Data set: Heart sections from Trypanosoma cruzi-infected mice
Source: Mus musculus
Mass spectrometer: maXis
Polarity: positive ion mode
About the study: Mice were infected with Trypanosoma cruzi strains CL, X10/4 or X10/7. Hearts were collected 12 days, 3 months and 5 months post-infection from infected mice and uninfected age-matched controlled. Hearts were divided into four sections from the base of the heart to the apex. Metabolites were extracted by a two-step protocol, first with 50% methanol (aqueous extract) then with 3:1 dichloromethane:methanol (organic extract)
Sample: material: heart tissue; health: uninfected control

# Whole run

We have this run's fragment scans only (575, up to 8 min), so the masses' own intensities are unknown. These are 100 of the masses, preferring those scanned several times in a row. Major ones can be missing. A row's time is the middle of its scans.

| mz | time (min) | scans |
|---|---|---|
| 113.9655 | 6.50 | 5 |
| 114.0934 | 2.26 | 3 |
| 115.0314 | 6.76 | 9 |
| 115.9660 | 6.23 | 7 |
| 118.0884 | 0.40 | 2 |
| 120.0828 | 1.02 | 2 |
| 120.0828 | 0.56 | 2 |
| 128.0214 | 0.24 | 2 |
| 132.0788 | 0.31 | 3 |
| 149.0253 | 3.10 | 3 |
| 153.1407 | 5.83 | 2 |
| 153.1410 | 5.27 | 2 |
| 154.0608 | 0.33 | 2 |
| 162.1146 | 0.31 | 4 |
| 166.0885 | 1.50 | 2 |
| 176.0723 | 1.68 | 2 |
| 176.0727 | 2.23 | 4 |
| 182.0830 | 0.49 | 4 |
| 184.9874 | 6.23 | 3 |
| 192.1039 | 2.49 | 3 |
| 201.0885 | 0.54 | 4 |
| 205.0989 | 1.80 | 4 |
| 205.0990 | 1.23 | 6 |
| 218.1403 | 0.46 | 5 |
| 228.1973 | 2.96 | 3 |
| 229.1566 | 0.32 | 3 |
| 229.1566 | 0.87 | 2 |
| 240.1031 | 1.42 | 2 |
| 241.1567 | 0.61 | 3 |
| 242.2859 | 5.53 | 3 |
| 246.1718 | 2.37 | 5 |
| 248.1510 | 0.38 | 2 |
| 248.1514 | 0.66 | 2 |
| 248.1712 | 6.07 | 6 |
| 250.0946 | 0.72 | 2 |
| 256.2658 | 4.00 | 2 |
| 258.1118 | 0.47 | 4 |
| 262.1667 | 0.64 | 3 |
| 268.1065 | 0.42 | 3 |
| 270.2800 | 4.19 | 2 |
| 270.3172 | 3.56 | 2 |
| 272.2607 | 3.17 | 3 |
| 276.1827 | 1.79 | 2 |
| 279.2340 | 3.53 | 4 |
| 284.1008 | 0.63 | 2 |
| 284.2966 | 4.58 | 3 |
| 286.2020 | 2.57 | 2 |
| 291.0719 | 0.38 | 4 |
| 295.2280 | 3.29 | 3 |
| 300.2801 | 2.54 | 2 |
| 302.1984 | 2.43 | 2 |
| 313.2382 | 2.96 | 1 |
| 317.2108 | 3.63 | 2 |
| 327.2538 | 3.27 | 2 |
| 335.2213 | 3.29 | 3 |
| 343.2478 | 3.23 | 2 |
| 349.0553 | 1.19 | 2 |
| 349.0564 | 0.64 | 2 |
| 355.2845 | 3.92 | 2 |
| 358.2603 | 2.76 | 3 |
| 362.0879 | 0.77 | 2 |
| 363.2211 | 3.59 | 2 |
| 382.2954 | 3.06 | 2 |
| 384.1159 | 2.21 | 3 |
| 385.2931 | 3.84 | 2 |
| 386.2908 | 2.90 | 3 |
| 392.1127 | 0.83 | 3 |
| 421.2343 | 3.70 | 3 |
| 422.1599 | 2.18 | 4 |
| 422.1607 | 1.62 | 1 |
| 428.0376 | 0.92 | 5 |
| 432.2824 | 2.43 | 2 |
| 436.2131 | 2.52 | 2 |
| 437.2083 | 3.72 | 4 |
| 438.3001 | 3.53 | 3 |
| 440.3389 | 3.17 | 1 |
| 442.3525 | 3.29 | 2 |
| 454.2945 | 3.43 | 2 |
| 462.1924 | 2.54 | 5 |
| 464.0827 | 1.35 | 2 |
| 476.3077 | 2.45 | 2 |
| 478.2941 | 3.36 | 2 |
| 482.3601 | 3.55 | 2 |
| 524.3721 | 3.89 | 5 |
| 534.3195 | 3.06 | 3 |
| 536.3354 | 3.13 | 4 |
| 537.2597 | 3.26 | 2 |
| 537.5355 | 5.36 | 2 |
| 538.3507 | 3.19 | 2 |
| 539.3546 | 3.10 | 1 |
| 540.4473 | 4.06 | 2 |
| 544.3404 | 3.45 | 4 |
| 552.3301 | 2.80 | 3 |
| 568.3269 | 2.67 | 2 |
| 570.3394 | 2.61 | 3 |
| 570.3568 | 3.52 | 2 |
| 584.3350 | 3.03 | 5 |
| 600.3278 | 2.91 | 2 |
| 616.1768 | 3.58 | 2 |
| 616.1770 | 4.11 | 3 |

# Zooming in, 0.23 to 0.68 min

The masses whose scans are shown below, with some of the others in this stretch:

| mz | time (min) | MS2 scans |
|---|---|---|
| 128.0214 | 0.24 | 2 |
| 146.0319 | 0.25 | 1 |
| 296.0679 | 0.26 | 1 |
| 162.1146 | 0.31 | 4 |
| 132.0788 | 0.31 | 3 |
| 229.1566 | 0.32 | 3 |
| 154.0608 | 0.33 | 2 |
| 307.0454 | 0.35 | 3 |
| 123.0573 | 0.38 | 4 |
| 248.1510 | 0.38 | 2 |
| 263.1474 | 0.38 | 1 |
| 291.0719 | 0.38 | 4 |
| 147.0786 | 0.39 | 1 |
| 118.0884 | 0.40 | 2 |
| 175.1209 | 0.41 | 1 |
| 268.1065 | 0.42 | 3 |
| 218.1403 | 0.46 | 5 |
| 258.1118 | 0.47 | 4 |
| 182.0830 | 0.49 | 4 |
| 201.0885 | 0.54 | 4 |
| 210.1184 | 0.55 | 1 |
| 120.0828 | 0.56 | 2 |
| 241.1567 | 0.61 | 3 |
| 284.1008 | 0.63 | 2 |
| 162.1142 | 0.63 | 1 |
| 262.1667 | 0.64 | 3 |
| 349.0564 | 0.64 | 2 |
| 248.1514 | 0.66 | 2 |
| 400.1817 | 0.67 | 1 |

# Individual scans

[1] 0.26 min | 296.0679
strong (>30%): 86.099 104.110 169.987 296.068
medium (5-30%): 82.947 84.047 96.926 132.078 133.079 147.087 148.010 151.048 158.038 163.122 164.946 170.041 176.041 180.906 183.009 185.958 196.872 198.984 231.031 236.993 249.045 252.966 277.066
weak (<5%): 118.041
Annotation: Tentative composition C8H20KNO6P+. This scan alone may not settle the call. Much of the strong signal is not assigned to this ion.

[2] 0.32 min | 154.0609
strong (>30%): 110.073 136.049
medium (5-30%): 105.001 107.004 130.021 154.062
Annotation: Likely formula C6H7N3O2 ([M+H]+, ion C6H8N3O2+).
Fragment ions: 110.073 C5H8N3+ (loss of CO2); 136.049 C6H6N3O+ (loss of H2O); 154.062 C6H8N3O2+ (precursor)

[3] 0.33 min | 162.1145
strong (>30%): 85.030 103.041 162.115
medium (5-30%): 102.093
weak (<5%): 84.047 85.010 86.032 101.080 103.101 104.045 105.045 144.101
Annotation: Neutral losses: C3H9N to 103.041, C2H4O2 to 102.093. No formula scored well. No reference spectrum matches.

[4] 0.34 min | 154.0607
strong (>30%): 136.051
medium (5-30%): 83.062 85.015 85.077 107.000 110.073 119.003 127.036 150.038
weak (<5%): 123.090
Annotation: Likely formula C6H7N3O2 ([M+H]+, ion C6H8N3O2+). This scan alone may not settle the call.
Fragment ions: 110.073 C5H8N3+ (loss of CO2); 136.051 C6H6N3O+ (loss of H2O)

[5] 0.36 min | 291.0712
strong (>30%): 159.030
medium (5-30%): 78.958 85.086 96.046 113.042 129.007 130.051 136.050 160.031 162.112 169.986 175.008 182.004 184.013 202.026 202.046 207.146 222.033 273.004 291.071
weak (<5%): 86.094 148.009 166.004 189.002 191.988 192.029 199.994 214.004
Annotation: [M+Na]+ of C10H12N4O5; best candidate, uncertain: Inosine, O=c1nc[nH]c2c1ncn2C1OC(CO)C(O)C1O. Class: Purine nucleosides. This scan alone may not settle the call.
Fragment ions: 96.046 C5H6NO+ (loss of C5H6N3NaO4); 130.051 C5H8NO3+ (loss of C5H4N3NaO2); 136.050 C6H6N3O+ (loss of C4H6NNaO4); 291.071 C10H12N4NaO5+ (precursor)
Structure candidates for C10H12N4O5 [M+Na]+, most likely first: 0.69 Inosine, O=c1nc[nH]c2c1ncn2C1OC(CO)C(O)C1O; 0.04 Allopurinol riboside, OCC1OC(n2ncc3c(O)ncnc32)C(O)C1O; 0.27 not listed

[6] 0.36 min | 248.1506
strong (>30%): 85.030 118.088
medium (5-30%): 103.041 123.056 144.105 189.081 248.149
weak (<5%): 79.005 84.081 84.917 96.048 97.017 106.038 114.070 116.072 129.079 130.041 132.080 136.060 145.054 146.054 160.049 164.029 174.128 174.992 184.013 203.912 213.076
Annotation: Tentatively the lipid CAR 4:0;O (C11H21NO5, [M+H]+).
Fragment ions: 85.030 C4H5O2+ (loss of C7H17NO3); 118.088 C5H12NO2+ (loss of C6H10O3); 248.149 C11H22NO5+ (precursor)

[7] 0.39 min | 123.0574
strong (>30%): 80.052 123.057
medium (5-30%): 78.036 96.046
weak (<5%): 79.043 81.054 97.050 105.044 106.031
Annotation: Neutral losses: HCN to 96.046, HNCO to 80.052, CH3NO to 78.036. No formula scored well. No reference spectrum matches.

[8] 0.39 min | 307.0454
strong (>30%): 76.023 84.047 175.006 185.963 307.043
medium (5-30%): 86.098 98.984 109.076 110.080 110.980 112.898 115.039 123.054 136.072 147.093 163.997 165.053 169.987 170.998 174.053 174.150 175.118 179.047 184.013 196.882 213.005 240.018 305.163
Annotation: Appears at about the same time as scan 5, and the two masses fit one molecule, C10H12N4O5, as [M+Na]+ there and [M+K]+ here. Without that clue: By mass alone: 86.098 C5H12N+. Commonly read as 86.098 (leucine or isoleucine immonium), though other structures fit. No formula scored well. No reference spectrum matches.

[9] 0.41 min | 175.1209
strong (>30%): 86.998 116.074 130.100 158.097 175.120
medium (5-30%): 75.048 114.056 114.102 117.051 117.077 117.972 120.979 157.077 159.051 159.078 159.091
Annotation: Tentative composition C6H15N4O2+. This scan alone may not settle the call.

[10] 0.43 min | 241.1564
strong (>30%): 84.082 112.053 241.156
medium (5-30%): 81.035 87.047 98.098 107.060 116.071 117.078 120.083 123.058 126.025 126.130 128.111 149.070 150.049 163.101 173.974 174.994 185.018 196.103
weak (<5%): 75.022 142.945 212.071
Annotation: Tentative composition C12H21N2O3+. This scan alone may not settle the call.

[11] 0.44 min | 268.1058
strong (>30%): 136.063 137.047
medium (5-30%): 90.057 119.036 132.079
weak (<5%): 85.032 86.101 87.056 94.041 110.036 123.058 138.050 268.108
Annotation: Likely Adenosine, Nc1ncnc2c1ncn2C1OC(CO)C(O)C1O (C10H13N5O4, [M+H]+).
Fragment ions: 119.036 C5H3N4+ (loss of C5H11NO4); 136.063 C5H6N5+ protonated adenine
Structure candidates for C10H13N5O4 [M+H]+, most likely first: 0.81 Adenosine, Nc1ncnc2c1ncn2C1OC(CO)C(O)C1O; 0.19 not listed

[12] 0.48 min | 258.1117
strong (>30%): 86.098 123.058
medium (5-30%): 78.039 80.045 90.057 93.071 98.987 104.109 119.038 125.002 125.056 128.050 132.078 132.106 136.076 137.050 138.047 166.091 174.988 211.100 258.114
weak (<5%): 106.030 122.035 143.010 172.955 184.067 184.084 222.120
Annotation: Composition C8H21NO6P+; not identified further.
Fragment ions: 86.098 C5H12N+ (loss of C3H9O6P); 93.071 C7H9+; 104.109 C5H14NO+ (loss of C3H7O5P); 106.030 C6H4NO+; 136.076 C8H10NO+; 143.010 C2H8O5P+ (loss of C6H13NO)

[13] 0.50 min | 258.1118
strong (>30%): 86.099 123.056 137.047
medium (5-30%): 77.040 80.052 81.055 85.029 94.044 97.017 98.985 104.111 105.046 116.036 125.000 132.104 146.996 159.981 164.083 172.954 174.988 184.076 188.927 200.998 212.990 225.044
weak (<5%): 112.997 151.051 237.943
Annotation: Composition C8H21NO6P+; not identified further.
Fragment ions: 85.029 C4H5O2+; 98.985 H4O4P+ (loss of C8H17NO2); 116.036 C4H6NO3+; 125.000 C2H6O4P+ (loss of C6H15NO2); 151.051 C5H12O3P+ (loss of C3H9NO3)

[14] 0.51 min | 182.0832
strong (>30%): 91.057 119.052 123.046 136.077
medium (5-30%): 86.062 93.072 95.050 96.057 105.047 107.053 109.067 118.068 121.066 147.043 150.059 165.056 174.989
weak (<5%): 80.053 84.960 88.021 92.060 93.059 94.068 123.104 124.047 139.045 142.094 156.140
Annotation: Composition C9H12NO3+; not identified further. This scan alone may not settle the call. Much of the strong signal is not assigned to this ion.

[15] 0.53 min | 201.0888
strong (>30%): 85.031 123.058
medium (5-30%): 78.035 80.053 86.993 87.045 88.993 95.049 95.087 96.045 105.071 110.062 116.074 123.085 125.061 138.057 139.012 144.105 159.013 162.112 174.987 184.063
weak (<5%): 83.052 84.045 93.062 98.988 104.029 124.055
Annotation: Tentative composition C8H13N2O4+. This scan alone may not settle the call. Much of the strong signal is not assigned to this ion.

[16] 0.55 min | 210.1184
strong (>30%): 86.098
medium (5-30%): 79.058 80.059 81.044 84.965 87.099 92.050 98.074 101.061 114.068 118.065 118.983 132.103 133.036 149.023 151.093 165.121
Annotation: By mass alone: 86.098 C5H12N+. Commonly read as 86.098 (leucine or isoleucine immonium), though other structures fit. No formula scored well. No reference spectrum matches.

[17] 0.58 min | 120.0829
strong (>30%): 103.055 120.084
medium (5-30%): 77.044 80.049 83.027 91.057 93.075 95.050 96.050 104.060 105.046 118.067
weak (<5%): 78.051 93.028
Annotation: Tentative composition C5H14NS+. This spectrum alone may not be enough to confirm it.

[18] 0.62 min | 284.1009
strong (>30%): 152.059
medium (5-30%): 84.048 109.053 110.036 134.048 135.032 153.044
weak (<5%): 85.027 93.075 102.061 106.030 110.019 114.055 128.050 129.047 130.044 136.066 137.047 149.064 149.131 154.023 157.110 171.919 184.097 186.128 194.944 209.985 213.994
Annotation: Likely formula C10H13N5O5 ([M+H]+, ion C10H14N5O5+).
Fragment ions: 110.036 C4H4N3O+ (loss of C6H10N2O4)
Structure candidates for C10H13N5O5 [M+H]+, most likely first: 0.42 Guanosine, Nc1nc2c(ncn2C2OC(CO)C(O)C2O)c(=O)[nH]1; 0.58 not listed

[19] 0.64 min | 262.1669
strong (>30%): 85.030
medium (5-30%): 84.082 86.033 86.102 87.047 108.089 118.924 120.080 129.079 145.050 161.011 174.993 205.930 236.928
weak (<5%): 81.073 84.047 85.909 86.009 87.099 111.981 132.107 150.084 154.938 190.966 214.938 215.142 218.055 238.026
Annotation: Tentative composition C12H24NO5+.
Fragment ions: 84.082 C5H10N+ (loss of C7H14O5); 85.030 C4H5O2+ (loss of C8H19NO3); 120.080 C8H10N+; 145.050 C6H9O4+ (loss of C6H15NO)

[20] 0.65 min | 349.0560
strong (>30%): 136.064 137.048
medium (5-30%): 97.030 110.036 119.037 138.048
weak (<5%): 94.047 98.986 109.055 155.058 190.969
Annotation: [M+H]+ of C10H13N4O8P; best candidate, uncertain: Inosine-5'-monophosphate, O=c1nc[nH]c2c1ncn2C1OC(COP(=O)(O)O)C(O)C1O. Class: Purine nucleotides.
Structure candidates for C10H13N4O8P [M+H]+, most likely first: 0.67 Inosine-5'-monophosphate, O=c1nc[nH]c2c1ncn2C1OC(COP(=O)(O)O)C(O)C1O; 0.33 not listed

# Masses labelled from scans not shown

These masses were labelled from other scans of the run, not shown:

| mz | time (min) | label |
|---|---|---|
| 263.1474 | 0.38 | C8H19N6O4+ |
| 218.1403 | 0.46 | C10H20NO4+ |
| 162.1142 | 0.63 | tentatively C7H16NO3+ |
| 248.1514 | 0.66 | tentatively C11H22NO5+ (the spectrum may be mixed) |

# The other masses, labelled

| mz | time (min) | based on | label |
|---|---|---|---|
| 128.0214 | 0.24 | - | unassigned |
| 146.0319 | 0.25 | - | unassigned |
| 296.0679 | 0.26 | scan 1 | tentatively C8H20KNO6P+ (the spectrum may be mixed) |
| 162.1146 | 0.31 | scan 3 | unassigned |
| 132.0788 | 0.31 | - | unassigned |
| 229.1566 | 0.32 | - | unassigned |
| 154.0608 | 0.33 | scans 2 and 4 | probably C6H7N3O2 [M+H]+ |
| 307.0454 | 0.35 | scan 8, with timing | probably [M+K]+ of the molecule that gives 291.0719 (tentatively Inosine) |
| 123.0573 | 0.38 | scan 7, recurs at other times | unassigned (perhaps background, or a peak's tail) |
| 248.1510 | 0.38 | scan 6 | tentatively CAR 4:0;O, C11H21NO5 [M+H]+ |
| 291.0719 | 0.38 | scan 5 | tentatively Inosine, C10H12N4O5 [M+Na]+ |
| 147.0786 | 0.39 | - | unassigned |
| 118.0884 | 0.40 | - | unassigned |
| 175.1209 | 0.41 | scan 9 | tentatively C6H15N4O2+ |
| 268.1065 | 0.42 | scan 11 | likely Adenosine, C10H13N5O4 [M+H]+ |
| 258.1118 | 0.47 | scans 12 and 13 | C8H21NO6P+ |
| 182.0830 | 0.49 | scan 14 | probably C9H12NO3+ (the spectrum may be mixed) |
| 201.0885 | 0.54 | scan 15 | tentatively C8H13N2O4+ (the spectrum may be mixed) |
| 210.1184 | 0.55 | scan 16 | unassigned |
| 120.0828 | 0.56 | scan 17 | tentatively C5H14NS+ |
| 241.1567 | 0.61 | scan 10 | tentatively C12H21N2O3+ |
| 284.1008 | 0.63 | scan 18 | probably C10H13N5O5 [M+H]+ |
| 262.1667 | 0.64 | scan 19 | tentatively C12H24NO5+ |
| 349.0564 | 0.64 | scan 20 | tentatively Inosine-5'-monophosphate, C10H13N4O8P [M+H]+ |
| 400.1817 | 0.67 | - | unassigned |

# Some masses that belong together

- At 0.38 min, 2 masses probably come from one molecule, tentatively Inosine (C10H12N4O5): 291.0719 [M+Na]+ and 307.0454 [M+K]+.